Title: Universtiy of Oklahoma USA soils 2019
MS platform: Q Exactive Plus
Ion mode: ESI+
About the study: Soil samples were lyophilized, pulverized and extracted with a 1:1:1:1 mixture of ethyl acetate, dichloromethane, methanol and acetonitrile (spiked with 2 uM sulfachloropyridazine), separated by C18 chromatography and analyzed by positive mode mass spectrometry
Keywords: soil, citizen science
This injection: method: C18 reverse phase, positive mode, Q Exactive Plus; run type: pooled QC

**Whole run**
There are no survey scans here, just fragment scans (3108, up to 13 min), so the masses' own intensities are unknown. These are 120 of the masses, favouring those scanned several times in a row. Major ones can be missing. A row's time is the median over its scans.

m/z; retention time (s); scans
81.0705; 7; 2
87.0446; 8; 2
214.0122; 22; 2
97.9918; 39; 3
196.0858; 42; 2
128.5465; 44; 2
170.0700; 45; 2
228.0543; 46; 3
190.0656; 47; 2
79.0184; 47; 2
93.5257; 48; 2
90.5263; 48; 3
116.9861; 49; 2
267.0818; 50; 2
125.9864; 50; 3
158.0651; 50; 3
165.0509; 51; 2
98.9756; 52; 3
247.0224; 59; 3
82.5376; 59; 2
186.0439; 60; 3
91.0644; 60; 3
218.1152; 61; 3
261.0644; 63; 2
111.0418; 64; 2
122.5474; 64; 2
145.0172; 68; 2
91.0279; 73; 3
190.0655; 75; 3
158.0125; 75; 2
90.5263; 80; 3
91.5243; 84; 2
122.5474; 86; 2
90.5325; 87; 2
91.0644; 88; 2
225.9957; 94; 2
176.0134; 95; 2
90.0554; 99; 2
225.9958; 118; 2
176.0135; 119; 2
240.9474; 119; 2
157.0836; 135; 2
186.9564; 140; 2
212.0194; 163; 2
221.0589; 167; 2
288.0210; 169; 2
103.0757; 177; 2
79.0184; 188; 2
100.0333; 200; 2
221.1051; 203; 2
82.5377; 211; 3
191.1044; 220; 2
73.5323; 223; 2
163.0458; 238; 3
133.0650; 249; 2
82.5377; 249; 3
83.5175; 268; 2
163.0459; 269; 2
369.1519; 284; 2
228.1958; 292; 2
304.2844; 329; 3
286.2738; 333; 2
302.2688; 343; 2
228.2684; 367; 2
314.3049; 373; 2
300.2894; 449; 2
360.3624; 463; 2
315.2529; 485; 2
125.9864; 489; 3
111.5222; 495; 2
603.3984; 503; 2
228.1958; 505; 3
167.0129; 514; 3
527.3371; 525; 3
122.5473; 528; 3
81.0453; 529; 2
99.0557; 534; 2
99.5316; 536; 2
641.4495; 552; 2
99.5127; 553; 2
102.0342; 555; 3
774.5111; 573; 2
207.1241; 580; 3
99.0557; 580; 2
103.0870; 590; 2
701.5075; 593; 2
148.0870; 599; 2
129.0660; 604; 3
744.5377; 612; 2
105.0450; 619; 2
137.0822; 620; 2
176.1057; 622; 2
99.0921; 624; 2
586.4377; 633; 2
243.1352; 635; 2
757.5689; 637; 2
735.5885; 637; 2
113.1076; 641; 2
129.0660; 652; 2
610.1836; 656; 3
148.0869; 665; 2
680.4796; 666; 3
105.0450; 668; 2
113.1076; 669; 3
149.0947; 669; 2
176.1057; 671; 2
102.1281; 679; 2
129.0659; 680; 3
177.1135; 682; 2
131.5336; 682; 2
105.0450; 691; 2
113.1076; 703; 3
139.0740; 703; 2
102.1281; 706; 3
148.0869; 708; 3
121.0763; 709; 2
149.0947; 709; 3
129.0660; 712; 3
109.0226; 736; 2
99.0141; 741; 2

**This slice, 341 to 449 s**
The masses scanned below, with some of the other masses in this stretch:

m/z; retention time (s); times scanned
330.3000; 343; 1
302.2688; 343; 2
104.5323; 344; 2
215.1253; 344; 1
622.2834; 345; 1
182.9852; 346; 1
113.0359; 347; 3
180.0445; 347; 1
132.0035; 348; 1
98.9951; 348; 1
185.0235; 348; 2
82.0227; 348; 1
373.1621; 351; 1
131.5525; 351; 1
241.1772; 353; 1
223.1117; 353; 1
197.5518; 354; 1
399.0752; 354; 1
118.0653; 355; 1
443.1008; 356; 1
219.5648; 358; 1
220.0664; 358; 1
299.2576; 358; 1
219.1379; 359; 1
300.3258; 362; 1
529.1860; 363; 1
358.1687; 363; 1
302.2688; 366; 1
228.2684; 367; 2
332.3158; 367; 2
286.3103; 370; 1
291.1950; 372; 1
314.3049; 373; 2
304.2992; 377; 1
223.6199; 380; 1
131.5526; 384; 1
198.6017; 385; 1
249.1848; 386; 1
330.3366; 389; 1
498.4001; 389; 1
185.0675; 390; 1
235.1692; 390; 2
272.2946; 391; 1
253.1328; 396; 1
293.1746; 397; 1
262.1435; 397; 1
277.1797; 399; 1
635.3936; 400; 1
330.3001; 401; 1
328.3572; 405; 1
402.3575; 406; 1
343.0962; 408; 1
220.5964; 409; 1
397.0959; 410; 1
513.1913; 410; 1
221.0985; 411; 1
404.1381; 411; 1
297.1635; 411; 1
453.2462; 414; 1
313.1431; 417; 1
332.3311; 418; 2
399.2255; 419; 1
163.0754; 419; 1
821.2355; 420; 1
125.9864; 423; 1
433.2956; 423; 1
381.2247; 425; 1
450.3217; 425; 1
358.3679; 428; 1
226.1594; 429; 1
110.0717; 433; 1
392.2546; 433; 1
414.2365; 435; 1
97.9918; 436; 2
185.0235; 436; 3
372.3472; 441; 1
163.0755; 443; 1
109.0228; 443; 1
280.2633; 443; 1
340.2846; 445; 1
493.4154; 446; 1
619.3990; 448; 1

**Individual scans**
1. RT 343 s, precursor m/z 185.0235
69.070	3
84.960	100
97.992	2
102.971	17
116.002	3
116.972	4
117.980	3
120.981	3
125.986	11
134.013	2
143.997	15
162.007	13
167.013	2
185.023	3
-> Reads as calcium adduct ion (CaC5H9N2O3+).

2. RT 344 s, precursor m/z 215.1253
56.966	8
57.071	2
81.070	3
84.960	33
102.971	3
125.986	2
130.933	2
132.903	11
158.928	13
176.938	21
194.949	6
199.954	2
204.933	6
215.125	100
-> Likely inorganic or metal-containing ion.

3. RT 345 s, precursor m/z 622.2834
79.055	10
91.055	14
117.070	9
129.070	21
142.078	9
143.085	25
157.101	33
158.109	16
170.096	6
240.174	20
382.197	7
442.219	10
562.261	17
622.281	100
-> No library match. No confident formula. Mass differences fit C6H12O6 to 442.219. Fragments with one fitting formula: 170.096 C12H12N+, 157.101 C12H13+, 143.085 C11H11+, 129.070 C10H9+, 117.070 C9H9+, 91.055 C7H7+, 79.055 C6H7+.

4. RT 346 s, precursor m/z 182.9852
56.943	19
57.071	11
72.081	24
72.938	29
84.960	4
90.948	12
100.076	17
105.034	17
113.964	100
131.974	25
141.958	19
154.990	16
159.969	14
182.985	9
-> Reads as iron adduct ion (FeC5H7N2O2+).

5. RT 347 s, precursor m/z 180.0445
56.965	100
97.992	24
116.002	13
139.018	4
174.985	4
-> Reads as calcium adduct ion (CaC6H10N3O+).

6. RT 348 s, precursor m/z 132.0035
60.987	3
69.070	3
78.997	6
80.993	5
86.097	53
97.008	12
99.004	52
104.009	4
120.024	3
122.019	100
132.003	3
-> Reads as magnesium adduct ion (MgC4H5O2Na+).

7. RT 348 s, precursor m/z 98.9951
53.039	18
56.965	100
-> Likely inorganic or metal-containing ion. This scan alone may not settle the call.

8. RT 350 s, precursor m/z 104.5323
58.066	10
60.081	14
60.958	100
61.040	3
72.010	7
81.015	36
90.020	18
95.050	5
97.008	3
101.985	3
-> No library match. No confident formula.

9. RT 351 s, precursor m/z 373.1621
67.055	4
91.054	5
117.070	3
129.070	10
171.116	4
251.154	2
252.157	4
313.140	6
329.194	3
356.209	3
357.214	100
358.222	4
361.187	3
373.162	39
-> Tentative composition C19H26NaO6+.

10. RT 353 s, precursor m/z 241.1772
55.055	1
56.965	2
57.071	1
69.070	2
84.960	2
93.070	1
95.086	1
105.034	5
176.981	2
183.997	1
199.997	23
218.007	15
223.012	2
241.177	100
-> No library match. No confident formula.

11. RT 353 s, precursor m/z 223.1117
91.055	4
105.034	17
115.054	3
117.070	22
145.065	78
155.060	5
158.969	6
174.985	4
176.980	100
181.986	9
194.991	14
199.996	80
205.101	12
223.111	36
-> Tentative composition C16H15O+. Much of the strong signal is not assigned to this ion.

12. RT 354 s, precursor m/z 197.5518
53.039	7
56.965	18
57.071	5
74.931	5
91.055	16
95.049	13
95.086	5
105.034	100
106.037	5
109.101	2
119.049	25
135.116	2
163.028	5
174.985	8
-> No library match. No confident formula.

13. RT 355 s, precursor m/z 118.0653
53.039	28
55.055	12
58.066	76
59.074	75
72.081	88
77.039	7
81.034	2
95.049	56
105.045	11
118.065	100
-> Ion formula C8H8N+; adduct and structure open.

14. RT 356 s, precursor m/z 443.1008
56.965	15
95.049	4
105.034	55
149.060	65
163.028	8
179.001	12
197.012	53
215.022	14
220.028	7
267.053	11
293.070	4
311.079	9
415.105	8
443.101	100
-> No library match. No confident formula. Mass differences fit CO to 415.105. Fragments with one fitting formula: 95.049 C6H7O+.

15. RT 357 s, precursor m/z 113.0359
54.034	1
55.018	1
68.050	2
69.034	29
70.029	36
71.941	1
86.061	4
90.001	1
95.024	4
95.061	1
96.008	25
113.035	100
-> [M+H]+ of C4H4N2O2; best candidate, uncertain: Uracil, O=c1cc[nH]c(=O)[nH]1.
Candidates for C4H4N2O2 [M+H]+, with the chance of each: 52% Uracil, O=c1cc[nH]c(=O)[nH]1 | 48% something else
Peaks: 113.035 C4H5N2O2+ precursor | 96.008 C4H2NO2+ loss of NH3 | 95.024 C4H3N2O+ loss of H2O | 70.029 C3H4NO+ loss of HNCO

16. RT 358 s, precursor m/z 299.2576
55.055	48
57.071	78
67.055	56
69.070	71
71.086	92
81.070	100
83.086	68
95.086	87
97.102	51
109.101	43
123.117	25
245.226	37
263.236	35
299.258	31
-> Likely formula C18H34O3 ([M+H]+, ion C18H35O3+). Class: Fatty Acyls.
Peaks: 299.258 C18H35O3+ precursor | 263.236 C18H31O+ loss of 2 H2O | 245.226 C18H29+ loss of 3 H2O | 123.117 C9H15+ loss of C9H20O3 | 109.101 C8H13+ loss of C10H22O3 | 97.102 C7H13+ | 95.086 C7H11+ | 83.086 C6H11+ | 81.070 C6H9+ | 71.086 C5H11+ | 69.070 C5H9+ | 67.055 C5H7+ | 57.071 C4H9+ | 55.055 C4H7+

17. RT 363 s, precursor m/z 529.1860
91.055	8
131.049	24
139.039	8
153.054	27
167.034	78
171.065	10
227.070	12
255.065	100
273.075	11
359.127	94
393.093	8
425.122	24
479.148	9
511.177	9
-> Likely formula C31H28O8 ([M+H]+, ion C31H29O8+).
Peaks: 511.177 C31H27O7+ loss of H2O | 425.122 C23H21O8+ loss of C8H8 | 359.127 C23H19O4+ loss of C8H10O4 | 273.075 C15H13O5+ | 255.065 C15H11O4+ | 227.070 C14H11O3+ | 171.065 C8H11O4+ | 167.034 C8H7O4+ | 153.054 C8H9O3+ | 139.039 C7H7O3+ | 131.049 C9H7O+ | 91.055 C7H7+

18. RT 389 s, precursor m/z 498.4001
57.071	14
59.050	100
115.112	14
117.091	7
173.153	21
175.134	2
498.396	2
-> Likely formula C25H52O8 ([M+NH4]+, ion C25H56NO8+). Class: Organooxygen compounds.
Candidates for C25H52O8 [M+NH4]+, with the chance of each: 25% CCCCOCC(C)OCC(C)OCC(C)OCC(C)OCC(C)OCC(C)OCC(C)O | 7% CCCCOC(C)COC(C)COC(C)COC(C)COC(C)COC(C)COC(C)CO | 68% something else
Peaks: 498.396 C25H56NO8+ precursor | 173.153 C10H21O2+ | 117.091 C6H13O2+ | 115.112 C7H15O+ | 59.050 C3H7O+ | 57.071 C4H9+

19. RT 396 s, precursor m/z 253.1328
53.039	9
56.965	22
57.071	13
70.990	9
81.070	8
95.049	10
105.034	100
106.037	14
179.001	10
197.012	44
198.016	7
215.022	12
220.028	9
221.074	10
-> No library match. No confident formula. Fragments with one fitting formula: 95.049 C6H7O+, 81.070 C6H9+, 57.071 C4H9+, 53.039 C4H5+.

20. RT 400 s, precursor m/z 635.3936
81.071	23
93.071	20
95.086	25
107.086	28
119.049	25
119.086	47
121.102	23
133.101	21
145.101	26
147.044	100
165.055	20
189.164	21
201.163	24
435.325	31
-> Likely formula C39H54O7 ([M+H]+, ion C39H55O7+).
Peaks: 435.325 C30H43O2+ | 201.163 C15H21+ | 189.164 C14H21+ | 165.055 C9H9O3+ | 147.044 C9H7O2+ | 145.101 C11H13+ | 133.101 C10H13+ | 121.102 C9H13+ | 119.086 C9H11+ | 119.049 C8H7O+ | 107.086 C8H11+ | 95.086 C7H11+ | 93.071 C7H9+ | 81.071 C6H9+

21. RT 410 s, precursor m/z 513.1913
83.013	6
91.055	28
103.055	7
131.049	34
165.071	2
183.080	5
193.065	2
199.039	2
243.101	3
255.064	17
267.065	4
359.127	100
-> Likely formula C31H28O7 ([M+H]+, ion C31H29O7+). Class: Diarylheptanoids.
Candidates for C31H28O7 [M+H]+, with the chance of each: 10% COc1cc(O)c(C(c2ccccc2)c2c(O)c(C)c(O)c3c2OC(c2ccccc2)CC3=O)c(O)c1C | 90% something else
Peaks: 359.127 C23H19O4+ loss of C8H10O3 | 267.065 C16H11O4+ | 183.080 C13H11O+ | 131.049 C9H7O+ | 103.055 C8H7+ | 91.055 C7H7+ | 83.013 C4H3O2+

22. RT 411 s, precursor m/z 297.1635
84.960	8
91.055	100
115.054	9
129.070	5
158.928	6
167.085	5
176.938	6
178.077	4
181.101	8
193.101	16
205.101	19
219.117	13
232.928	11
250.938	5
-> Ion formula C23H21+; adduct and structure open.
Peaks: 219.117 C17H15+ loss of C6H6 | 205.101 C16H13+ loss of C7H8 | 193.101 C15H13+ loss of C8H8 | 181.101 C14H13+ loss of C9H8 | 167.085 C13H11+ loss of C10H10 | 129.070 C10H9+ loss of C13H12 | 115.054 C9H7+ loss of C14H14 | 91.055 C7H7+

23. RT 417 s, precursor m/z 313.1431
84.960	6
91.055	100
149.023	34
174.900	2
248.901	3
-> Ion formula C19H21O4+; adduct and structure open. Class: Benzene and substituted derivatives.
Peaks: 149.023 C8H5O3+ loss of C11H16O | 91.055 C7H7+

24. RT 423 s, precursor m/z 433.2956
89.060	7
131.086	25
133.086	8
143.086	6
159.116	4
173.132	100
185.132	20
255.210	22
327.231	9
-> [M+H]+ of C26H40O5; best candidate, uncertain: CC(C)c1ccc2c(c1)CCC1C(C)(C(=O)OCCOCCOCCO)CCCC21C.
Candidates for C26H40O5 [M+H]+, with the chance of each: 69% CC(C)c1ccc2c(c1)CCC1C(C)(C(=O)OCCOCCOCCO)CCCC21C | 31% something else
Peaks: 185.132 C14H17+ | 173.132 C13H17+ | 143.086 C11H11+ | 131.086 C10H11+

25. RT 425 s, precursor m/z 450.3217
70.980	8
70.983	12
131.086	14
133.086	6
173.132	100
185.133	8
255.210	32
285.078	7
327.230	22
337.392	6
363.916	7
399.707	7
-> Appears at about the same time as scan 24, and together they fit one molecule, C26H40O5, as [M+H]+ there and [M+NH4]+ here. So this ion is probably C26H44NO5+.
Peaks: 185.133 C14H17+ | 173.132 C13H17+ | 131.086 C10H11+

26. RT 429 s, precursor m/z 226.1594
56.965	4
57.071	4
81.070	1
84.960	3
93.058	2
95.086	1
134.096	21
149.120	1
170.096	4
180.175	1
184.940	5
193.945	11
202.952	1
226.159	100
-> Ion formula C16H20N+; adduct and structure open.
Peaks: 226.159 C16H20N+ precursor | 170.096 C12H12N+ loss of C4H8 | 134.096 C9H12N+ loss of C7H8 | 95.086 C7H11+ loss of C9H9N | 81.070 C6H9+ loss of C10H11N | 57.071 C4H9+ loss of C12H11N

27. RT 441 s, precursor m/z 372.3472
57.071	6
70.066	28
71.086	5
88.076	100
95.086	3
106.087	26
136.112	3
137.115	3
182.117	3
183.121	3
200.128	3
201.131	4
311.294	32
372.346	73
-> Likely formula C22H45NO3 ([M+H]+, ion C22H46NO3+). Class: Fatty Acyls.
Peaks: 372.346 C22H46NO3+ precursor | 311.294 C20H39O2+ loss of C2H7NO | 106.087 C4H12NO2+ | 88.076 C4H10NO+ | 71.086 C5H11+ | 70.066 C4H8N+ | 57.071 C4H9+

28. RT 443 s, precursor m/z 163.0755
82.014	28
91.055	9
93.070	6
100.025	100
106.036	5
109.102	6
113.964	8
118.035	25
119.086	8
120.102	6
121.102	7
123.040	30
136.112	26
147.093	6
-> Tentative composition C10H11O2+. This spectrum alone may not be enough to confirm it. Much of the strong signal is not assigned to this ion.

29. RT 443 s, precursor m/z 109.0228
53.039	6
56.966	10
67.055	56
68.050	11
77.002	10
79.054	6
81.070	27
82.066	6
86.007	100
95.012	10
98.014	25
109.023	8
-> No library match. No confident formula.

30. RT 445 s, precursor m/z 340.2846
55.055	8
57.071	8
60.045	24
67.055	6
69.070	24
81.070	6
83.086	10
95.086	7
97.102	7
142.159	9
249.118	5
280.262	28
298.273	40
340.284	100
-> Ion formula C20H38NO3+; adduct and structure open.
Peaks: 340.284 C20H38NO3+ precursor | 298.273 C18H36NO2+ loss of C2H2O | 142.159 C9H20N+ loss of C11H18O3 | 97.102 C7H13+ | 95.086 C7H11+ | 83.086 C6H11+ | 81.070 C6H9+ | 69.070 C5H9+ | 67.055 C5H7+ | 60.045 C2H6NO+ | 57.071 C4H9+ | 55.055 C4H7+

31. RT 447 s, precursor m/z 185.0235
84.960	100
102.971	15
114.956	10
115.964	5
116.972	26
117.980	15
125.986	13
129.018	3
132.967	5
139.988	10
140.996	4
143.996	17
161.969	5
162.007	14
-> Likely inorganic or metal-containing ion.

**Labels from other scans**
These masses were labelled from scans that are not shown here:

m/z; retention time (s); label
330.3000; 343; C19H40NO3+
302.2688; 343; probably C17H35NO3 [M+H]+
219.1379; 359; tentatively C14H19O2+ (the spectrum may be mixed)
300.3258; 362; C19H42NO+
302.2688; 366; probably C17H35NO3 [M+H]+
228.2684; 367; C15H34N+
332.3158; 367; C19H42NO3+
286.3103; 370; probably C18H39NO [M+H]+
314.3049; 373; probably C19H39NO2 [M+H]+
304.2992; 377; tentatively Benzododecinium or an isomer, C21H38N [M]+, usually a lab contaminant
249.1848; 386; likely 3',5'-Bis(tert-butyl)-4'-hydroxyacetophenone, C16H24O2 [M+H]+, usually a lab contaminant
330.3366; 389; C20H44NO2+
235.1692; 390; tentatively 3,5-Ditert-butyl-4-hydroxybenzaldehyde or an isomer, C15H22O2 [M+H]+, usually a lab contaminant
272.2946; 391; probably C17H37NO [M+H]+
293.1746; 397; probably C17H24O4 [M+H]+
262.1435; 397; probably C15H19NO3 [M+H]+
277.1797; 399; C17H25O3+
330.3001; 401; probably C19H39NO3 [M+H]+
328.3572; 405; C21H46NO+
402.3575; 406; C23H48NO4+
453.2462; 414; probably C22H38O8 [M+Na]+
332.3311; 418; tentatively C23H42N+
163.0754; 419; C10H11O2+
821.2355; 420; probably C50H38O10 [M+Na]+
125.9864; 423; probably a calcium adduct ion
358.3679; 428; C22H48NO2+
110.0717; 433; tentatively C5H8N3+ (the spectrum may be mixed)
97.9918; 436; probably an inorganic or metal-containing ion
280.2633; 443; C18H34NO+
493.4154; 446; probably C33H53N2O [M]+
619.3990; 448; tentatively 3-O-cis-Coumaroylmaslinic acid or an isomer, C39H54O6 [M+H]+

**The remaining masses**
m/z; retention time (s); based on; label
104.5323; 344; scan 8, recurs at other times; no label (perhaps background, or a peak's tail)
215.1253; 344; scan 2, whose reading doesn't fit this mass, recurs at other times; no label (perhaps background, or a peak's tail)
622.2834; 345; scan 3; no label
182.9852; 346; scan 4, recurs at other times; probably an iron adduct ion (perhaps background, or a peak's tail)
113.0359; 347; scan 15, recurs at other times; tentatively Uracil, C4H4N2O2 [M+H]+ (perhaps background, or a peak's tail)
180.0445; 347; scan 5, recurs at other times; probably a calcium adduct ion (perhaps background, or a peak's tail)
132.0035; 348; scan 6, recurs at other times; probably a magnesium adduct ion (perhaps background, or a peak's tail)
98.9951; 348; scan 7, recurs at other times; probably an inorganic or metal-containing ion (perhaps background, or a peak's tail)
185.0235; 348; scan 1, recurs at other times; probably a calcium adduct ion (perhaps background, or a peak's tail)
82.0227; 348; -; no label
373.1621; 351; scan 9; tentatively C19H26NaO6+
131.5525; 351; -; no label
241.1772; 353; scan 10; no label
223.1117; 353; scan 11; tentatively C16H15O+ (the spectrum may be mixed)
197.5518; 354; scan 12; no label
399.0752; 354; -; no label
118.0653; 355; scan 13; probably C8H8N+
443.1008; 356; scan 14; no label
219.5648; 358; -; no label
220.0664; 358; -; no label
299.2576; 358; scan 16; probably C18H34O3 [M+H]+
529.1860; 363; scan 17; probably C31H28O8 [M+H]+
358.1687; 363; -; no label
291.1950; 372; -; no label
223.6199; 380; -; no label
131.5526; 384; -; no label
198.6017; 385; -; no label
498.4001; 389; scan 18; probably C25H52O8 [M+NH4]+
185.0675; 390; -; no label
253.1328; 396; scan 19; no label
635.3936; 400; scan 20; probably C39H54O7 [M+H]+
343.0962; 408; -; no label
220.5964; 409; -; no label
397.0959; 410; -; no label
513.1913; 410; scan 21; probably C31H28O7 [M+H]+
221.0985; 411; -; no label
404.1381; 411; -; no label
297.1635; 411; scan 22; C23H21+
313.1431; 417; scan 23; C19H21O4+
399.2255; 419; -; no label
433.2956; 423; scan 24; tentatively CC(C)c1ccc2c(c1)CCC1C(C)(C(=O)OCCOCCOCCO)CCCC21C, C26H40O5 [M+H]+, usually a lab contaminant
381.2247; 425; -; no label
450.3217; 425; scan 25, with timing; probably [M+NH4]+ of the molecule that gives 433.2956 (C26H40O5), usually a lab contaminant
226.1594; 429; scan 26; C16H20N+
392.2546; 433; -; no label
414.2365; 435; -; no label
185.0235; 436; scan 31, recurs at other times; probably an inorganic or metal-containing ion (perhaps background, or a peak's tail)
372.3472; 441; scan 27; probably C22H45NO3 [M+H]+
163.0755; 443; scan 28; tentatively C10H11O2+ (the spectrum may be mixed)
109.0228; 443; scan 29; no label
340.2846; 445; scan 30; C20H38NO3+

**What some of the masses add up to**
- At 423 s, 2 masses probably come from one molecule, tentatively CC(C)c1ccc2c(c1)CCC1C(C)(C(=O)OCCOCCOCCO)CCCC21C (C26H40O5), usually a lab contaminant: 433.2956 [M+H]+ and 450.3217 [M+NH4]+.